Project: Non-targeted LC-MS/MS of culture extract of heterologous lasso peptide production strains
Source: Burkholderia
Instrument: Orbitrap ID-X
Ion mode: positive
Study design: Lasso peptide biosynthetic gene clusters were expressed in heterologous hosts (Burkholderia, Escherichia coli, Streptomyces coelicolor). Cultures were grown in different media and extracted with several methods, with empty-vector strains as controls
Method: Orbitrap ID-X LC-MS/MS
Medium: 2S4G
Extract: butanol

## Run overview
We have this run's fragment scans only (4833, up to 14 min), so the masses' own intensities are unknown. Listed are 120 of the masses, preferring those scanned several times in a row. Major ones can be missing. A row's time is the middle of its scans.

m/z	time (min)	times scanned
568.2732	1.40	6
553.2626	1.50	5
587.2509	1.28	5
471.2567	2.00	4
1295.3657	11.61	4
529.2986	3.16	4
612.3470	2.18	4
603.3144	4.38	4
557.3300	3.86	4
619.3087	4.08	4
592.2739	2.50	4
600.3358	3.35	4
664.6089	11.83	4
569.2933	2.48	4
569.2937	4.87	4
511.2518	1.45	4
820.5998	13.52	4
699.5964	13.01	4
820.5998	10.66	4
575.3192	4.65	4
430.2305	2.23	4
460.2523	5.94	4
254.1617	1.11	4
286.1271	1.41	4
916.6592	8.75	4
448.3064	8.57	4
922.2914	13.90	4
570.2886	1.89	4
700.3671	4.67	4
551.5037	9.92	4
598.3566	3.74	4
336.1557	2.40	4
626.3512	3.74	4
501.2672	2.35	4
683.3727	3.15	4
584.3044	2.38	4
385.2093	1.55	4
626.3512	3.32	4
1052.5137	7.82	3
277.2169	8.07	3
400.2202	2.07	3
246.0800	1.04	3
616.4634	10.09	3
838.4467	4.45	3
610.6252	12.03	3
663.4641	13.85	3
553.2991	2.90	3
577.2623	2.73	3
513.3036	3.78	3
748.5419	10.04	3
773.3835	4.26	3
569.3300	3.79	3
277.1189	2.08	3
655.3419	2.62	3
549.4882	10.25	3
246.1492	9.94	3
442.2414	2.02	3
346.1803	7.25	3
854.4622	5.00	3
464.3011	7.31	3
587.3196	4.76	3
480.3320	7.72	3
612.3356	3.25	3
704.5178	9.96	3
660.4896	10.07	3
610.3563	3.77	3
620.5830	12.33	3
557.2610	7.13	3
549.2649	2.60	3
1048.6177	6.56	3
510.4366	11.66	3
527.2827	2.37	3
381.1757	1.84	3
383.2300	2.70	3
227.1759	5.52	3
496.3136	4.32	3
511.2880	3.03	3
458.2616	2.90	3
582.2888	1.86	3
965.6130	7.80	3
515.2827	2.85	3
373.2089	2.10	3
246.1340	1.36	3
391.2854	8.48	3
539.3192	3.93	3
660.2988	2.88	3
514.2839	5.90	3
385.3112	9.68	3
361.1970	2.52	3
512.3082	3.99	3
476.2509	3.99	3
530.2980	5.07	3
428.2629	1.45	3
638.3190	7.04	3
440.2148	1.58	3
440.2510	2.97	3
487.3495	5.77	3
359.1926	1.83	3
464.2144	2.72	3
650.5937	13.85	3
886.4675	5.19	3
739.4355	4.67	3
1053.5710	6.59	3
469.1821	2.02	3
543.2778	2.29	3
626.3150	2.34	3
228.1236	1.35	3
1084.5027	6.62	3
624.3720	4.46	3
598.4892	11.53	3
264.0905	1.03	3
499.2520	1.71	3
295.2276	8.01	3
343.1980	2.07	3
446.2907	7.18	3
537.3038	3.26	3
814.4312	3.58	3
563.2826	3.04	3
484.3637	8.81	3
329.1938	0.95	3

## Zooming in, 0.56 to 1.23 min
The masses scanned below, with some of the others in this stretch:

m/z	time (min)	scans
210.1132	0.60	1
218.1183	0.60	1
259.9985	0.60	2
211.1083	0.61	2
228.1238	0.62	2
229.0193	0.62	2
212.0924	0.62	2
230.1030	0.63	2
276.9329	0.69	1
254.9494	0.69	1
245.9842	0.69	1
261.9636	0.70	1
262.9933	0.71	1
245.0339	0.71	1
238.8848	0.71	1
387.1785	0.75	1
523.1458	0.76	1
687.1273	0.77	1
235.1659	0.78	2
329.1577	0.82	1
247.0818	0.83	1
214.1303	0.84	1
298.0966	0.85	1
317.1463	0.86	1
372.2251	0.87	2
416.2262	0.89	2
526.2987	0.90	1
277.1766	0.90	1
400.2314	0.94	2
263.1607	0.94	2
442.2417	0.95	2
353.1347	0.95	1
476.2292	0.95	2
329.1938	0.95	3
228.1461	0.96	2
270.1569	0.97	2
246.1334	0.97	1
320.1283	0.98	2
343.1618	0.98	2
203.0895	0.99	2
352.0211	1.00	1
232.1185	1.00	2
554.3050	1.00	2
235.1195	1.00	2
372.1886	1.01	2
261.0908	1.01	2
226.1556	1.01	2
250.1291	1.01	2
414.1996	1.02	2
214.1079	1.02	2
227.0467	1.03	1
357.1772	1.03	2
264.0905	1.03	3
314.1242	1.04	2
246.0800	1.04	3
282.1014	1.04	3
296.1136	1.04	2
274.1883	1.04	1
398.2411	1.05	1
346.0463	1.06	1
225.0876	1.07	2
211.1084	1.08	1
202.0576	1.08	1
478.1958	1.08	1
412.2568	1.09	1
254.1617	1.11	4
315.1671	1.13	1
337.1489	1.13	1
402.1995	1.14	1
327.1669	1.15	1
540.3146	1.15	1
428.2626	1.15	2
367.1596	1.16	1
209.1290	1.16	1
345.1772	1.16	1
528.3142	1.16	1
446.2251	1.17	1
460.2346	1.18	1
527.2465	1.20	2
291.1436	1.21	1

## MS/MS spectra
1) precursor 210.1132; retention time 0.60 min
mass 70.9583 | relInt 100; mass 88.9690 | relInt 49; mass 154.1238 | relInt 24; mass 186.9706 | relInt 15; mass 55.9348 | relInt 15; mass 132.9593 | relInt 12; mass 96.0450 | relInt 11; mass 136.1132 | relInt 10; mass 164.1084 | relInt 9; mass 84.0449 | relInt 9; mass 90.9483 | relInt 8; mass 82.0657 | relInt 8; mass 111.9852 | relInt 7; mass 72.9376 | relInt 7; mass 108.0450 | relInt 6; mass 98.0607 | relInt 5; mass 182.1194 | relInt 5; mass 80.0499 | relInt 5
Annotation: Tentative composition C11H16NO3+. Much of the strong signal is not assigned to this ion.

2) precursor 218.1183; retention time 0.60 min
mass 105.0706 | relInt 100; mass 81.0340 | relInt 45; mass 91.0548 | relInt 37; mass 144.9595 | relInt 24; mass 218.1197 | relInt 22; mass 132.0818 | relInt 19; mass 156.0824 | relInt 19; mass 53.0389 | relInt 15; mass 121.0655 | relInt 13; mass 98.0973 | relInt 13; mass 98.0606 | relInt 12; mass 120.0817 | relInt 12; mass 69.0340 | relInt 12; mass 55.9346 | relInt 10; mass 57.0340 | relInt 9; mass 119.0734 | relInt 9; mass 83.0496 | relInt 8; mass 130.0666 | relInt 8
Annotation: Tentative composition C13H16NO2+.
Possible structures for C13H15NO2 [M+H]+ (probability): Fenimide, CCC1C(=O)NC(=O)C1(C)c1ccccc1, p=10% | other, p=90%
Peaks: m/z 53.0389 C4H5+ | m/z 57.0340 C3H5O+ | m/z 69.0340 C4H5O+ | m/z 81.0340 C5H5O+ | m/z 83.0496 C5H7O+ | m/z 91.0548 C7H7+ | m/z 98.0606 C5H8NO+ | m/z 98.0973 C6H12N+ | m/z 105.0706 C8H9+ | m/z 120.0817 C8H10N+ loss of C5H6O2 | m/z 121.0655 C8H9O+ loss of C5H7NO | m/z 132.0818 C9H10N+ loss of C4H6O2 | m/z 218.1197 precursor

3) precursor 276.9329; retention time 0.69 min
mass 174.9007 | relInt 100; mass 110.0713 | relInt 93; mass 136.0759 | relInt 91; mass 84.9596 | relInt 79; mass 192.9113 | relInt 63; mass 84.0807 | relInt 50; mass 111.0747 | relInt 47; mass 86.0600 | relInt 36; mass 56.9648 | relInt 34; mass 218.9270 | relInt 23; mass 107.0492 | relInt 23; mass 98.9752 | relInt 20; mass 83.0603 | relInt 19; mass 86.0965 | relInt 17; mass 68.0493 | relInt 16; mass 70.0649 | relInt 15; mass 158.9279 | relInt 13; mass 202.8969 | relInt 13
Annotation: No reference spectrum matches. Formula: undetermined. By mass alone: 70.0649 C4H8N+, 68.0493 C4H6N+. Often a marker: 70.0649 (proline immonium); isomers are possible.

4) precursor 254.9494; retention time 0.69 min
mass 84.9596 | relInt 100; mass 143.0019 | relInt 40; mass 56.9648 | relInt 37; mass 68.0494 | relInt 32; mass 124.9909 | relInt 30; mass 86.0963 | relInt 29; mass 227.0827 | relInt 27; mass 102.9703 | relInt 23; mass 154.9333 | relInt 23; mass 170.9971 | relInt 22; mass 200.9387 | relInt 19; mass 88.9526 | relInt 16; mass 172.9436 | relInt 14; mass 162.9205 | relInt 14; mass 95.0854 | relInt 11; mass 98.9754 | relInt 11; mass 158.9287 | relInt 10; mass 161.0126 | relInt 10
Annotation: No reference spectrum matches. Formula: undetermined.

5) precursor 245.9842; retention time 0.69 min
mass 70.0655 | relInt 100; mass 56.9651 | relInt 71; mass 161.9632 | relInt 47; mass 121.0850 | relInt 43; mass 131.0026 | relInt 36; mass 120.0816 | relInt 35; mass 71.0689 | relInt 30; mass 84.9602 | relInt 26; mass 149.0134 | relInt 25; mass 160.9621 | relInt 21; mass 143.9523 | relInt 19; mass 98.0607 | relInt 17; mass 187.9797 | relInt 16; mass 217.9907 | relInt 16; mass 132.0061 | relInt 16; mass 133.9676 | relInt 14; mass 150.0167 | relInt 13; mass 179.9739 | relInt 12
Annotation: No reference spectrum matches. Formula: undetermined.

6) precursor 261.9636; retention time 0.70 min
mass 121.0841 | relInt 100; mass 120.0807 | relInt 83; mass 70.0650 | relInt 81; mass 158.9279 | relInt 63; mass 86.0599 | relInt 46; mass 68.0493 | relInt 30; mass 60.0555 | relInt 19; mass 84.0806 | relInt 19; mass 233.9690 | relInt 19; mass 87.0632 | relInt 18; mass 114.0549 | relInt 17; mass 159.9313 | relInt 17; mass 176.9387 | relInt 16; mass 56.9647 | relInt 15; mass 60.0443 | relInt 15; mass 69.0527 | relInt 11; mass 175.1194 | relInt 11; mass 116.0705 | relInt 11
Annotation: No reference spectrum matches. Formula: undetermined. Losses from the precursor: CO to 233.9690. By mass alone: 60.0443 C2H6NO+.

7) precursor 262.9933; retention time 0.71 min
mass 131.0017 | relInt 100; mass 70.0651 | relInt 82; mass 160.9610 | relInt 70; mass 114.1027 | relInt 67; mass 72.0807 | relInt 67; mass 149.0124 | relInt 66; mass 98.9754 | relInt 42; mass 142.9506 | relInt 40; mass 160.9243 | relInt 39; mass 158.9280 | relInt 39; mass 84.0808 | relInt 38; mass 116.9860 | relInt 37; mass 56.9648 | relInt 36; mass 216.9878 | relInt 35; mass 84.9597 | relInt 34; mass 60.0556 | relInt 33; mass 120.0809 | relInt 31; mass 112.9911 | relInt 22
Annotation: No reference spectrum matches. Formula: undetermined. Losses from the precursor: CH2O2 to 216.9878.

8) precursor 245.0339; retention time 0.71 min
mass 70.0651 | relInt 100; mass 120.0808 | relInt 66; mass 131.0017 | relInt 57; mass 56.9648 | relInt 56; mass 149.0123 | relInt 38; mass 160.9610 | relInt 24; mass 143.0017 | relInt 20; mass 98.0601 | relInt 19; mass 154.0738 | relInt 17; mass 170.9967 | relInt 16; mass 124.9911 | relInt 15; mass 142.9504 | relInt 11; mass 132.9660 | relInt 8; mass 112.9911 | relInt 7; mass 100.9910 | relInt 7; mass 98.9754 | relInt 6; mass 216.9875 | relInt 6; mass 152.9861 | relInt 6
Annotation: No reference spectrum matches. Formula: undetermined. By mass alone: 98.0601 C5H8NO+, 70.0651 C4H8N+. Often a marker: 70.0651 (proline immonium); isomers are possible.

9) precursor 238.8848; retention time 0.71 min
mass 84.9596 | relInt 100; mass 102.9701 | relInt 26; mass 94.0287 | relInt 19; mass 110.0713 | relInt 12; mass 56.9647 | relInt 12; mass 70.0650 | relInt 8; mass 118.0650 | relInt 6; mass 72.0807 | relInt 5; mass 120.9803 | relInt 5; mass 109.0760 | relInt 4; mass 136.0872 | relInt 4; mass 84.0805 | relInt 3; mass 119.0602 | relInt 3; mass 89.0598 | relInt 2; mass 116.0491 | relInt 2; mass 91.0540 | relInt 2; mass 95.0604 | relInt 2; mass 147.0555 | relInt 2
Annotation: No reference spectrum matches. Formula: undetermined.

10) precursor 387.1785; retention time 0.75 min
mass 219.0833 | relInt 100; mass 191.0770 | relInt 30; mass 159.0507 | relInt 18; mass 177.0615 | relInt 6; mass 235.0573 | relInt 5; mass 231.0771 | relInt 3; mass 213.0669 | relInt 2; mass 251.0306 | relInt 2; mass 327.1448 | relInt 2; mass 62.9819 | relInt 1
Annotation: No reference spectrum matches. Formula: undetermined.

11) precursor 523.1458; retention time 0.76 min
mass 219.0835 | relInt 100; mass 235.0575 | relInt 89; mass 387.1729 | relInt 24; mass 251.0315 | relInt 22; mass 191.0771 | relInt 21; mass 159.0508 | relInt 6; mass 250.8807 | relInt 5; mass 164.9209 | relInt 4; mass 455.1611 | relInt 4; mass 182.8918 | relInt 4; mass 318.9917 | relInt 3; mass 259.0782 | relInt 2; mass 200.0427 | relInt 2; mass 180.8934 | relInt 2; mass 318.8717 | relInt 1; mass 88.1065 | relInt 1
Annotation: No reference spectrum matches. Formula: undetermined.

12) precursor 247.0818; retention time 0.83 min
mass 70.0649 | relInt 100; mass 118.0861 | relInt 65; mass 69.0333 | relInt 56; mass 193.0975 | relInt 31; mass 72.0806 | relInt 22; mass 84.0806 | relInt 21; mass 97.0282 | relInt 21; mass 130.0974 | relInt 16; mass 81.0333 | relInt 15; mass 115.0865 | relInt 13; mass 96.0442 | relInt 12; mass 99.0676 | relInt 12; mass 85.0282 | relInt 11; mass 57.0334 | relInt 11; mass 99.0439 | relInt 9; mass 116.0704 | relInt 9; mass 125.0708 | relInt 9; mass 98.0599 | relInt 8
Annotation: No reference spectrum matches. Formula: undetermined. Losses from the precursor: C6H10O5 to 85.0282. By mass alone: 125.0708 C6H9N2O+, 116.0704 C5H10NO2+, 115.0865 C5H11N2O+, 99.0439 C5H7O2+, 98.0599 C5H8NO+, 97.0282 C5H5O2+, 96.0442 C5H6NO+, 85.0282 C4H5O2+, 84.0806 C5H10N+, 81.0333 C5H5O+, 72.0806 C4H10N+, 70.0649 C4H8N+, 69.0333 C4H5O+, 57.0334 C3H5O+. Often a marker: 84.0806 (lysine or pipecolate immonium), 70.0649 (proline immonium); isomers are possible.

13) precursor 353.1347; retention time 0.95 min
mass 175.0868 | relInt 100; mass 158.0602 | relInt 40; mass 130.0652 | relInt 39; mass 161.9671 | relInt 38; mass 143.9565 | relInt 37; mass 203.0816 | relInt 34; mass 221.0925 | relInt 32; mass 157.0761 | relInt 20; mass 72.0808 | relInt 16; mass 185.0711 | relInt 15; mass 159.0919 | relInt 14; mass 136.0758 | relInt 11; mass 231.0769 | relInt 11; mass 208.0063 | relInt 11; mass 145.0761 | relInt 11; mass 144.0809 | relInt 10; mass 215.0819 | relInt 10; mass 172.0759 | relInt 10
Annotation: Tentative composition C16H21N2O7+.
Peaks: m/z 72.0808 C4H10N+ | m/z 130.0652 C9H8N+ | m/z 136.0758 C8H10NO+ | m/z 144.0809 C10H10N+ | m/z 145.0761 C9H9N2+ | m/z 157.0761 C10H9N2+ | m/z 158.0602 C10H8NO+ | m/z 159.0919 C10H11N2+ | m/z 161.9671 C3NO7+ | m/z 172.0759 C11H10NO+ | m/z 175.0868 C10H11N2O+ | m/z 185.0711 C11H9N2O+ | m/z 203.0816 C11H11N2O2+ | m/z 215.0819 C12H11N2O2+ | m/z 221.0925 C11H13N2O3+ | m/z 231.0769 C12H11N2O3+

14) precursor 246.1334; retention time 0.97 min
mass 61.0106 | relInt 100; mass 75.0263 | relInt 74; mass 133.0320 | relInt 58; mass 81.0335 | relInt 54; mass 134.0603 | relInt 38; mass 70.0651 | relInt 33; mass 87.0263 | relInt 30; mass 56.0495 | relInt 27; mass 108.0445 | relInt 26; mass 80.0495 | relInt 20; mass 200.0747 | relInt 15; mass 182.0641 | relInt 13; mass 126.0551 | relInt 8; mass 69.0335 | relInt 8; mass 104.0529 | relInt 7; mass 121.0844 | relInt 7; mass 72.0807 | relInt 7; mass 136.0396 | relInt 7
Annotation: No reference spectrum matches. Formula: undetermined. By mass alone: 126.0551 C6H8NO2+, 81.0335 C5H5O+, 80.0495 C5H6N+, 72.0807 C4H10N+, 70.0651 C4H8N+, 69.0335 C4H5O+, 56.0495 C3H6N+. Often a marker: 70.0651 (proline immonium); isomers are possible.

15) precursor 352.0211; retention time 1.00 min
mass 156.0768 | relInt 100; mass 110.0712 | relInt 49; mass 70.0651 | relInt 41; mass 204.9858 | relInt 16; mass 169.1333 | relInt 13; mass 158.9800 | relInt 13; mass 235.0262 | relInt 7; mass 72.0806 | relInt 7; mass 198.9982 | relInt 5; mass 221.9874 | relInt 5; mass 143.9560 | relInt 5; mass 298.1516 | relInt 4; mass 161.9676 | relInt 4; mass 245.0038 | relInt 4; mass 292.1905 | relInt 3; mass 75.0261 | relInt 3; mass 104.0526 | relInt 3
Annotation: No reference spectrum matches. Formula: undetermined. By mass alone: 110.0712 C5H8N3+, 72.0806 C4H10N+, 70.0651 C4H8N+. Often a marker: 110.0712 (histidine immonium), 70.0651 (proline immonium); isomers are possible.

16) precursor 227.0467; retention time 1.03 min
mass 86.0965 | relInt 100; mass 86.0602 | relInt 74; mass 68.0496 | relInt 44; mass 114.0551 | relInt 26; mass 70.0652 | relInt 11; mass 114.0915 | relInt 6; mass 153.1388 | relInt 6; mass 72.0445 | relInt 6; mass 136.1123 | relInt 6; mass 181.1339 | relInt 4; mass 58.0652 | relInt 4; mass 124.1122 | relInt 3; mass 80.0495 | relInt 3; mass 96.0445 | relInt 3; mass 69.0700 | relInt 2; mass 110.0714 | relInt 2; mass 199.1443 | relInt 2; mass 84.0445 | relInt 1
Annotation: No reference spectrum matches. Formula: undetermined. By mass alone: 114.0551 C5H8NO2+, 86.0602 C4H8NO+, 72.0445 C3H6NO+, 70.0652 C4H8N+, 68.0496 C4H6N+.

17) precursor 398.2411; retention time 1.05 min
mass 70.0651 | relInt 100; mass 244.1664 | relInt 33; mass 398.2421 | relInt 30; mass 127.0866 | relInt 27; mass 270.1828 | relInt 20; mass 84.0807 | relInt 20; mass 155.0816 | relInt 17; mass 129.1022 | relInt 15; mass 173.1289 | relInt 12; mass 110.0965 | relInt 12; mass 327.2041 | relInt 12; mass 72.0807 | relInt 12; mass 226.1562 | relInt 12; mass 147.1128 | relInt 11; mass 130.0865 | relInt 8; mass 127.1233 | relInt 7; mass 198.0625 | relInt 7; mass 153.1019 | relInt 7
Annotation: Ion C18H32N5O5+, likely [M+H]+ of C18H31N5O5; structure open.
Possible structures for C18H31N5O5 [M+H]+ (probability): NCCCCC(NC(=O)C1CCCN1C(=O)C1CCCN1C(=O)CN)C(=O)O (in silico), p=13% | NCCCCC(NC(=O)C1CCCN1C(=O)CNC(=O)C1CCCN1)C(=O)O (in silico), p=4% | other, p=83%
Peaks: m/z 70.0651 C4H8N+ | m/z 72.0807 C4H10N+ | m/z 84.0807 C5H10N+ | m/z 110.0965 C7H12N+ | m/z 127.0866 C6H11N2O+ | m/z 127.1233 C7H15N2+ | m/z 129.1022 C6H13N2O+ | m/z 130.0865 C6H12NO2+ | m/z 147.1128 C6H15N2O2+ | m/z 153.1019 C8H13N2O+ | m/z 155.0816 C7H11N2O2+ | m/z 173.1289 C8H17N2O2+ | m/z 198.0625 C6H8N5O3+ | m/z 244.1664 C11H22N3O3+ | m/z 398.2421 precursor

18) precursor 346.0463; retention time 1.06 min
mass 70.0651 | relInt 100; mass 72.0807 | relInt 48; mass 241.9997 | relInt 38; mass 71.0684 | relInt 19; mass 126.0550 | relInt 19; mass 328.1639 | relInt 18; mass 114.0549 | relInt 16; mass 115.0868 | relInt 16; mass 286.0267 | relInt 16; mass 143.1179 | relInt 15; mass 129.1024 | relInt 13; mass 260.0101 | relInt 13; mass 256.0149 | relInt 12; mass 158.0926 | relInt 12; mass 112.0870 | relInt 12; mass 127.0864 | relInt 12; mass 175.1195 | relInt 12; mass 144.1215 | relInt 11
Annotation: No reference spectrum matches. Formula: undetermined. By mass alone: 143.1179 C7H15N2O+, 129.1024 C6H13N2O+, 127.0864 C6H11N2O+, 126.0550 C6H8NO2+, 115.0868 C5H11N2O+, 114.0549 C5H8NO2+, 112.0870 C5H10N3+, 72.0807 C4H10N+, 70.0651 C4H8N+. Often a marker: 70.0651 (proline immonium); isomers are possible.

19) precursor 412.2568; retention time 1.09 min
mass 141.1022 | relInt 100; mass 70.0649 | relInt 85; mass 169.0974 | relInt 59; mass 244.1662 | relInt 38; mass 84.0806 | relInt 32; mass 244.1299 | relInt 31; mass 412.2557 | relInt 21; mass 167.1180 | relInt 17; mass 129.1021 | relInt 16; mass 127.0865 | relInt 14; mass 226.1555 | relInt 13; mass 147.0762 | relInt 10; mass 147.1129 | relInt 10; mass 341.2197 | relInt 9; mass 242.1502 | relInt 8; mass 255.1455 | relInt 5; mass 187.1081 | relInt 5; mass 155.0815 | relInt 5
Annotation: Ion C19H34N5O5+, likely [M+H]+ of C19H33N5O5; structure open.
Possible structures for C19H33N5O5 [M+H]+ (probability): CC(NC(=O)C1CCCN1)C(=O)N1CCCC1C(=O)NC(CCCCN)C(=O)O (in silico), p=5% | CC(N)C(=O)N1CCCC1C(=O)NC(CCCCN)C(=O)N1CCCC1C(=O)O (in silico), p=3% | CC(N)C(=O)N1CCCC1C(=O)N1CCCC1C(=O)NC(CCCCN)C(=O)O (in silico), p=3% | other, p=89%
Peaks: m/z 70.0649 C4H8N+ | m/z 84.0806 C5H10N+ | m/z 127.0865 C6H11N2O+ | m/z 129.1021 C6H13N2O+ | m/z 141.1022 C7H13N2O+ | m/z 147.0762 C5H11N2O3+ | m/z 147.1129 C6H15N2O2+ | m/z 155.0815 C7H11N2O2+ | m/z 167.1180 C9H15N2O+ | m/z 169.0974 C8H13N2O2+ | m/z 187.1081 C8H15N2O3+ | m/z 226.1555 C11H20N3O2+ | m/z 242.1502 C11H20N3O3+ | m/z 244.1299 C10H18N3O4+ | m/z 244.1662 C11H22N3O3+ | m/z 255.1455 C11H19N4O3+ | m/z 412.2557 precursor

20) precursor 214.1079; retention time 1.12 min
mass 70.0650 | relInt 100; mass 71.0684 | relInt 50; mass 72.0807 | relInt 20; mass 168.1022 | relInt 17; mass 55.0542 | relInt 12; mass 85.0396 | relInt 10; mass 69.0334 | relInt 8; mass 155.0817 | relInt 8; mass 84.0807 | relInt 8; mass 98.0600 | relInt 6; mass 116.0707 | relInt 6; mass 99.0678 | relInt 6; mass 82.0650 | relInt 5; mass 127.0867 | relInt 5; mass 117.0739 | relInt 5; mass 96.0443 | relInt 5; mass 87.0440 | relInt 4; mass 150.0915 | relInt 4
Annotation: Ion C10H16NO4+, likely [M+H]+ of C10H15NO4; structure open.
Peaks: m/z 55.0542 C4H7+ | m/z 69.0334 C4H5O+ | m/z 70.0650 C4H8N+ | m/z 72.0807 C4H10N+ | m/z 82.0650 C5H8N+ | m/z 84.0807 C5H10N+ | m/z 87.0440 C4H7O2+ | m/z 96.0443 C5H6NO+ | m/z 98.0600 C5H8NO+ | m/z 116.0707 C5H10NO2+ loss of C5H6O2 | m/z 150.0915 C9H12NO+ loss of CH2O2 + H2O | m/z 168.1022 C9H14NO2+ loss of CH2O2

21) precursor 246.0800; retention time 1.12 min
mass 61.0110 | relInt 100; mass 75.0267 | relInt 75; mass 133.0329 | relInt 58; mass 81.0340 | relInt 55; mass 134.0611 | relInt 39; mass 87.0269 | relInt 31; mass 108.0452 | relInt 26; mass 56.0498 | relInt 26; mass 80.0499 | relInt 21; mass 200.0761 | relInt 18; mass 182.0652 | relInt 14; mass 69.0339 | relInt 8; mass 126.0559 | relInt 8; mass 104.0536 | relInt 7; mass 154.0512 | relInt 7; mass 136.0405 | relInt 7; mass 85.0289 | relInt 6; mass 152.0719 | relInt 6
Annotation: Ion C10H16NO4S+, likely [M+H]+ of C10H15NO4S; structure open.
Peaks: m/z 56.0498 C3H6N+ | m/z 61.0110 C2H5S+ | m/z 69.0339 C4H5O+ | m/z 75.0267 C3H7S+ | m/z 80.0499 C5H6N+ | m/z 81.0340 C5H5O+ | m/z 85.0289 C4H5O2+ | m/z 87.0269 C4H7S+ | m/z 104.0536 C4H10NS+ | m/z 108.0452 C6H6NO+ | m/z 126.0559 C6H8NO2+

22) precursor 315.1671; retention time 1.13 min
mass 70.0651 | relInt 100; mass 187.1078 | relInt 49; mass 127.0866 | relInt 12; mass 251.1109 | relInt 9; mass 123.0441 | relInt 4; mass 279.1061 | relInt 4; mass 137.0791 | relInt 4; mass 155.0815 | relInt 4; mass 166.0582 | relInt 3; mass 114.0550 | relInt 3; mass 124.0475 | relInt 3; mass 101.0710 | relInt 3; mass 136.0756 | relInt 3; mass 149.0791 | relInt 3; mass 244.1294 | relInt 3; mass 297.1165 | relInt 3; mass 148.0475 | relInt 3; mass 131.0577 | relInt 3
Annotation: Ion C13H23N4O5+, likely [M+H]+ of C13H22N4O5; structure open. Class: Polypeptides.
Possible structures for C13H22N4O5 [M+H]+ (probability): CC(N)C(=O)NCC(=O)N1CCCC1C(=O)NC(C)C(=O)O (in silico), p=21% | other, p=79%
Peaks: m/z 70.0651 C4H8N+ | m/z 127.0866 C6H11N2O+ | m/z 187.1078 C8H15N2O3+

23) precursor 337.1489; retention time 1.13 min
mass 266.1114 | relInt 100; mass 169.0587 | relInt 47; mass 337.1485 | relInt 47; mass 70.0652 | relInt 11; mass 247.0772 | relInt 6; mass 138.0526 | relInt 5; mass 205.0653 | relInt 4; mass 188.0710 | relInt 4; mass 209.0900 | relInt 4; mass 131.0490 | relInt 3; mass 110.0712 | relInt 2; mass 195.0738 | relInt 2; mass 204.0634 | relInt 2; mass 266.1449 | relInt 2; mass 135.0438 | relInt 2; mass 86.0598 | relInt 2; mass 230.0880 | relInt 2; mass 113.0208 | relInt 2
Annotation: Elutes with scan 22, and the two masses fit one molecule, C13H22N4O5, as [M+H]+ there and [M+Na]+ here. So this ion is probably C13H22N4NaO5+.
Possible structures for C13H22N4O5 [M+Na]+ (probability): CC(NC(=O)C1CCCN1C(=O)C(C)NC(=O)CN)C(=O)O, p=20% | CC(N)C(=O)NCC(=O)N1CCCC1C(=O)NC(C)C(=O)O (in silico), p=3% | other, p=77%
Peaks: m/z 70.0652 C4H8N+ | m/z 138.0526 C5H9NNaO2+ | m/z 169.0587 C5H10N2NaO3+ | m/z 266.1114 C10H17N3NaO4+ loss of C3H5NO | m/z 337.1485 precursor

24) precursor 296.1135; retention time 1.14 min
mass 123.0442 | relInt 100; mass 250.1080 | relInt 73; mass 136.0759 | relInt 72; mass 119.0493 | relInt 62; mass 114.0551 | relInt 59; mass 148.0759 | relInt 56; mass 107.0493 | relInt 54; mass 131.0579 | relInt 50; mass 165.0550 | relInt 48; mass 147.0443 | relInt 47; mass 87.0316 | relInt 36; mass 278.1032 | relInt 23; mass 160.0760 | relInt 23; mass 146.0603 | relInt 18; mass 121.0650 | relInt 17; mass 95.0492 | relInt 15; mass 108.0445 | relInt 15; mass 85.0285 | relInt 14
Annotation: Composition C14H18NO6+; not identified further.
Peaks: m/z 85.0285 C4H5O2+ | m/z 95.0492 C6H7O+ | m/z 107.0493 C7H7O+ | m/z 108.0445 C6H6NO+ | m/z 114.0551 C5H8NO2+ | m/z 119.0493 C8H7O+ | m/z 121.0650 C8H9O+ | m/z 123.0442 C7H7O2+ | m/z 136.0759 C8H10NO+ | m/z 146.0603 C9H8NO+ | m/z 147.0443 C9H7O2+ | m/z 148.0759 C9H10NO+ | m/z 160.0760 C10H10NO+ | m/z 165.0550 C9H9O3+ | m/z 250.1080 C13H16NO4+ loss of CH2O2 | m/z 278.1032 C14H16NO5+ loss of H2O

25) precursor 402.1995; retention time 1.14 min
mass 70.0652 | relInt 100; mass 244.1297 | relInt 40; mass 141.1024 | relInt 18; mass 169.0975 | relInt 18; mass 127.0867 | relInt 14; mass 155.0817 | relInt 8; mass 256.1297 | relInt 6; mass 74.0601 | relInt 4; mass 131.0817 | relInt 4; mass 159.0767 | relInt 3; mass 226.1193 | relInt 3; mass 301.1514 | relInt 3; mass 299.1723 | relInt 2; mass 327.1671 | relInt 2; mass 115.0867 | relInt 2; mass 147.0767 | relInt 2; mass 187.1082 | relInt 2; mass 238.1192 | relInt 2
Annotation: Ion C16H28N5O7+, likely [M+H]+ of C16H27N5O7; structure open. Class: Polypeptides.
Peaks: m/z 70.0652 C4H8N+ | m/z 127.0867 C6H11N2O+ | m/z 141.1024 C7H13N2O+ | m/z 155.0817 C7H11N2O2+ | m/z 169.0975 C8H13N2O2+ | m/z 244.1297 C10H18N3O4+ | m/z 256.1297 C11H18N3O4+

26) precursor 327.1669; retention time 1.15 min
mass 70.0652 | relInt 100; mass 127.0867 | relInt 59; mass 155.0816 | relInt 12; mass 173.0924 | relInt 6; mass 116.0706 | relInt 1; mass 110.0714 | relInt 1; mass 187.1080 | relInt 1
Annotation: Ion C14H23N4O5+, likely [M+H]+ of C14H22N4O5; structure open. Class: Polypeptides.
Possible structures for C14H22N4O5 [M+H]+ (probability): NCC(=O)N1CCCC1C(=O)N1CCCC1C(=O)NCC(=O)O (in silico), p=15% | other, p=85%
Peaks: m/z 70.0652 C4H8N+ | m/z 127.0867 C6H11N2O+ | m/z 155.0816 C7H11N2O2+ | m/z 173.0924 C7H13N2O3+

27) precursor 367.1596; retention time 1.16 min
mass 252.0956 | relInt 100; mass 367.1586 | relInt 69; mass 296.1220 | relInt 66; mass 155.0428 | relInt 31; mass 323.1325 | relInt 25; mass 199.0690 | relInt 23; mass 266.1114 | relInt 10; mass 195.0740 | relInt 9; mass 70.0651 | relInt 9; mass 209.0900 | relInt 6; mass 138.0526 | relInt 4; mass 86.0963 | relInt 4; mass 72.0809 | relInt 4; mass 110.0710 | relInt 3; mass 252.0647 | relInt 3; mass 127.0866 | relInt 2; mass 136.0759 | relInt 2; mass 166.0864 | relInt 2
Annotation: Ion C14H24N4NaO6+, likely [M+Na]+ of C14H24N4O6; structure open. Class: Polypeptides.
Possible structures for C14H24N4O6 [M+Na]+ (probability): CC(NC(=O)C1CCCN1C(=O)C(NC(=O)CN)C(C)O)C(=O)O (in silico), p=8% | CC(NC(=O)C1CCCN1C(=O)CNC(=O)C(N)C(C)O)C(=O)O (in silico), p=5% | other, p=87%
Peaks: m/z 70.0651 C4H8N+ | m/z 72.0809 C4H10N+ | m/z 86.0963 C5H12N+ | m/z 138.0526 C5H9NNaO2+ | m/z 155.0428 C4H8N2NaO3+ | m/z 195.0740 C7H12N2NaO3+ | m/z 199.0690 C6H12N2NaO4+ | m/z 209.0900 C8H14N2NaO3+ | m/z 252.0956 C9H15N3NaO4+ | m/z 266.1114 C10H17N3NaO4+ | m/z 296.1220 C11H19N3NaO5+ loss of C3H5NO | m/z 323.1325 C12H20N4NaO5+ loss of C2H4O | m/z 367.1586 precursor

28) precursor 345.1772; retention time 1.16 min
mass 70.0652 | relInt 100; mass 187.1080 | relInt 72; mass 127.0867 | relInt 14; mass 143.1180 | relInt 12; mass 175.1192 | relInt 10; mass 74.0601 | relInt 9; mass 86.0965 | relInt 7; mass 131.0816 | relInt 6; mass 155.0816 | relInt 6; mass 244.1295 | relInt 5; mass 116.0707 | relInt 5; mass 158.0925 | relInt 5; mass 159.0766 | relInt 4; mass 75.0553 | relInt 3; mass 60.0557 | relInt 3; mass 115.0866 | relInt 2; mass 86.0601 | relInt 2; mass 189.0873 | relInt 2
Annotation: Comes out with scan 27, and the two masses fit one molecule, C14H24N4O6, as [M+Na]+ there and [M+H]+ here. The ion is then C14H25N4O6+.
Possible structures for C14H24N4O6 [M+H]+ (probability): CC(NC(=O)C1CCCN1C(=O)CNC(=O)C(N)C(C)O)C(=O)O (in silico), p=18% | other, p=82%
Peaks: m/z 70.0652 C4H8N+ | m/z 74.0601 C3H8NO+ | m/z 86.0965 C5H12N+ | m/z 116.0707 C5H10NO2+ | m/z 127.0867 C6H11N2O+ | m/z 131.0816 C5H11N2O2+ | m/z 143.1180 C7H15N2O+ | m/z 155.0816 C7H11N2O2+ | m/z 158.0925 C6H12N3O2+ | m/z 175.1192 C6H15N4O2+ | m/z 187.1080 C8H15N2O3+ | m/z 244.1295 C10H18N3O4+

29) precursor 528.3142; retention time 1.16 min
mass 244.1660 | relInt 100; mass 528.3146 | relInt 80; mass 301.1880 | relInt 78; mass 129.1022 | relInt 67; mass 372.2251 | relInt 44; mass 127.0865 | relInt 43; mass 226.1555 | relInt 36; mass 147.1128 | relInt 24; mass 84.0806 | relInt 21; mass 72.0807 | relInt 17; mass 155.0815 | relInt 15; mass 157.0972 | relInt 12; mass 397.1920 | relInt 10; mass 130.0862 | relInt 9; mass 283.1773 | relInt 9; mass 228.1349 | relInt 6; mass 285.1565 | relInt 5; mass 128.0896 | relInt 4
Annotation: Ion C23H42N7O7+, likely [M+H]+ of C23H41N7O7; structure open.
Peaks: m/z 72.0807 C4H10N+ | m/z 84.0806 C5H10N+ | m/z 127.0865 C6H11N2O+ | m/z 129.1022 C6H13N2O+ | m/z 130.0862 C6H12NO2+ | m/z 147.1128 C6H15N2O2+ | m/z 155.0815 C7H11N2O2+ | m/z 157.0972 C7H13N2O2+ | m/z 226.1555 C11H20N3O2+ | m/z 228.1349 C10H18N3O3+ | m/z 244.1660 C11H22N3O3+ | m/z 283.1773 C13H23N4O3+ | m/z 285.1565 C12H21N4O4+ | m/z 301.1880 C13H25N4O4+ | m/z 372.2251 C16H30N5O5+ | m/z 528.3146 precursor

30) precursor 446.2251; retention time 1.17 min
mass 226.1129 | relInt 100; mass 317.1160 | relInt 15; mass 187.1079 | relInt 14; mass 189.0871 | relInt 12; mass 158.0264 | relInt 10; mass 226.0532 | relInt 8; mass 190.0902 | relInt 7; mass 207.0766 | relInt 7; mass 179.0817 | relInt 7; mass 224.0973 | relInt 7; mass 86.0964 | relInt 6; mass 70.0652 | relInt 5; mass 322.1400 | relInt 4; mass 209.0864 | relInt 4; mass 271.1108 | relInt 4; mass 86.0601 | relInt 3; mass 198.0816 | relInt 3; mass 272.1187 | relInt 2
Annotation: Composition C18H32N5O8+; not identified further. A better scan would help confirm this.

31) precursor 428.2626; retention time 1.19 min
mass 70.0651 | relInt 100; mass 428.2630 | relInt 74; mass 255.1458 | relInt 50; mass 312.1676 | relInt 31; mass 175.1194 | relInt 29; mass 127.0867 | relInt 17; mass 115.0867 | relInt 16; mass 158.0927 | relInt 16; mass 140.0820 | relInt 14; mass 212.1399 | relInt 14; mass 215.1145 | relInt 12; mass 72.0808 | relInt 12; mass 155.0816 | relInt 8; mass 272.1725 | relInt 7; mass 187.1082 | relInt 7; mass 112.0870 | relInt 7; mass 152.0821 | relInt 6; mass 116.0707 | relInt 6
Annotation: Ion C18H34N7O5+, likely [M+H]+ of C18H33N7O5; structure open.
Peaks: m/z 70.0651 C4H8N+ | m/z 72.0808 C4H10N+ | m/z 112.0870 C5H10N3+ | m/z 115.0867 C5H11N2O+ | m/z 116.0707 C5H10NO2+ | m/z 127.0867 C6H11N2O+ | m/z 140.0820 C6H10N3O+ | m/z 152.0821 C7H10N3O+ | m/z 155.0816 C7H11N2O2+ | m/z 158.0927 C6H12N3O2+ | m/z 175.1194 C6H15N4O2+ | m/z 187.1082 C8H15N2O3+ | m/z 212.1399 C10H18N3O2+ | m/z 215.1145 C8H15N4O3+ | m/z 255.1458 C11H19N4O3+ | m/z 272.1725 C11H22N5O3+ | m/z 312.1676 C13H22N5O4+ | m/z 428.2630 precursor

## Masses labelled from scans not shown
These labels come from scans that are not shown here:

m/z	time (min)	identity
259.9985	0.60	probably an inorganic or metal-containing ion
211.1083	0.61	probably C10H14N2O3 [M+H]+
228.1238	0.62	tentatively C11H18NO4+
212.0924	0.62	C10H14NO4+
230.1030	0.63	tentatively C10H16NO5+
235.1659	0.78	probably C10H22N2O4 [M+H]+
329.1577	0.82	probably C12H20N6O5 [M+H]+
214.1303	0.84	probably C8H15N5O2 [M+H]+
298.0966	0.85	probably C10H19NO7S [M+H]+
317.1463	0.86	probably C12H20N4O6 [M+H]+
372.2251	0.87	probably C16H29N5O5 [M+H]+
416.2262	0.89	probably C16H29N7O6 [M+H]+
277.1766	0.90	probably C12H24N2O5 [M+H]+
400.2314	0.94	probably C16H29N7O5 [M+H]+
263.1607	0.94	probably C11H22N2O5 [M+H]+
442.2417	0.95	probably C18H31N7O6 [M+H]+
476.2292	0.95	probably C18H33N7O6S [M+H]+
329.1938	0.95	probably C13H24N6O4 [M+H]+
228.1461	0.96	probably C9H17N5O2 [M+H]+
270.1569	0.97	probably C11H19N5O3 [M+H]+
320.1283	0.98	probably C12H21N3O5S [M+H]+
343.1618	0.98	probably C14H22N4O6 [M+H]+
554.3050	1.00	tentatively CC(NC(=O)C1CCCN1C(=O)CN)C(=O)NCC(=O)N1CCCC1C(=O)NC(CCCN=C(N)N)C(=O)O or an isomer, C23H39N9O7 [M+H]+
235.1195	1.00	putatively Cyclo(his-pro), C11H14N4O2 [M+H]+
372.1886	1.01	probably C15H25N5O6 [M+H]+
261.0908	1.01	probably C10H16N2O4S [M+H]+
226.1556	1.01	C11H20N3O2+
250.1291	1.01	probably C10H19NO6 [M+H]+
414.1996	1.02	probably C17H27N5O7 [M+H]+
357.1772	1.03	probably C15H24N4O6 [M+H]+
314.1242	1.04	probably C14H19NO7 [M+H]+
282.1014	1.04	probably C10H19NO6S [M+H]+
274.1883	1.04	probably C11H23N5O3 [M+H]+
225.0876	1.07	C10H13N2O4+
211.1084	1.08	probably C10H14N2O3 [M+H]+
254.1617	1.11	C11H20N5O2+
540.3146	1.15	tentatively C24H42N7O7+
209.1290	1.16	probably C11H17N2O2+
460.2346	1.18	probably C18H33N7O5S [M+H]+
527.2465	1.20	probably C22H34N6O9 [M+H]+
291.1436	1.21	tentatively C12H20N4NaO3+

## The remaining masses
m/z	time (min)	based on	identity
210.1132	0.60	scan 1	tentatively C11H16NO3+ (the spectrum may be mixed)
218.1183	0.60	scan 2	tentatively C13H16NO2+
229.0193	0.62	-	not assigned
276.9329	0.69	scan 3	not assigned
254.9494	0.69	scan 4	not assigned
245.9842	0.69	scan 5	not assigned
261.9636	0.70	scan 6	not assigned
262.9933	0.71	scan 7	not assigned
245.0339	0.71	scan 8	not assigned
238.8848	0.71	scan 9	not assigned
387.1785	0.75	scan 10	not assigned
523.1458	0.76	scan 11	not assigned
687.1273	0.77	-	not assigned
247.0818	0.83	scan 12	not assigned
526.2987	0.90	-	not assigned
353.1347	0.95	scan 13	tentatively C16H21N2O7+
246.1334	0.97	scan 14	not assigned
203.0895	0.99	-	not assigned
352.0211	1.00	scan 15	not assigned
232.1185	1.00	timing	probably [M+H-H2O]+ of the molecule that gives 250.1291 (C10H19NO6)
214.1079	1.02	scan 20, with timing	probably [M+H-2H2O]+ of the molecule that gives 250.1291 (C10H19NO6)
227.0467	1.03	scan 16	not assigned
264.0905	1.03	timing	probably [M+H-H2O]+ of the molecule that gives 282.1014 (C10H19NO6S)
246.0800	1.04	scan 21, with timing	probably [M+H-2H2O]+ of the molecule that gives 282.1014 (C10H19NO6S)
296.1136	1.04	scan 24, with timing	probably [M+H-H2O]+ of the molecule that gives 314.1242 (C14H19NO7)
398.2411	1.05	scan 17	probably C18H31N5O5 [M+H]+
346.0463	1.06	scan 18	not assigned
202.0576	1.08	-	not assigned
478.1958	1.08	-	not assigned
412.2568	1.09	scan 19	probably C19H33N5O5 [M+H]+
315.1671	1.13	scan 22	probably C13H22N4O5 [M+H]+
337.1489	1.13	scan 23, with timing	probably [M+Na]+ of the molecule that gives 315.1671 (C13H22N4O5)
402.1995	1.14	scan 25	probably C16H27N5O7 [M+H]+
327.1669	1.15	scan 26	probably C14H22N4O5 [M+H]+
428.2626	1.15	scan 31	probably C18H33N7O5 [M+H]+
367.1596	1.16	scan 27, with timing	probably [M+Na]+ of the molecule that gives 345.1772 (C14H24N4O6)
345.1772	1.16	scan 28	probably C14H24N4O6 [M+H]+
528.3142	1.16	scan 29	probably C23H41N7O7 [M+H]+
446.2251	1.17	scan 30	probably C18H32N5O8+

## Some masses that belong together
- At 1.01 min, 3 masses probably come from one molecule, C10H19NO6: 250.1291 [M+H]+, 232.1185 [M+H-H2O]+ and 214.1079 [M+H-2H2O]+.
- At 1.04 min, 2 masses probably come from one molecule, C14H19NO7: 314.1242 [M+H]+ and 296.1136 [M+H-H2O]+.
- At 1.04 min, 3 masses probably come from one molecule, C10H19NO6S: 282.1014 [M+H]+, 264.0905 [M+H-H2O]+ and 246.0800 [M+H-2H2O]+.
- At 1.13 min, 2 masses probably come from one molecule, C13H22N4O5: 315.1671 [M+H]+ and 337.1489 [M+Na]+.
- At 1.16 min, 2 masses probably come from one molecule, C14H24N4O6: 345.1772 [M+H]+ and 367.1596 [M+Na]+.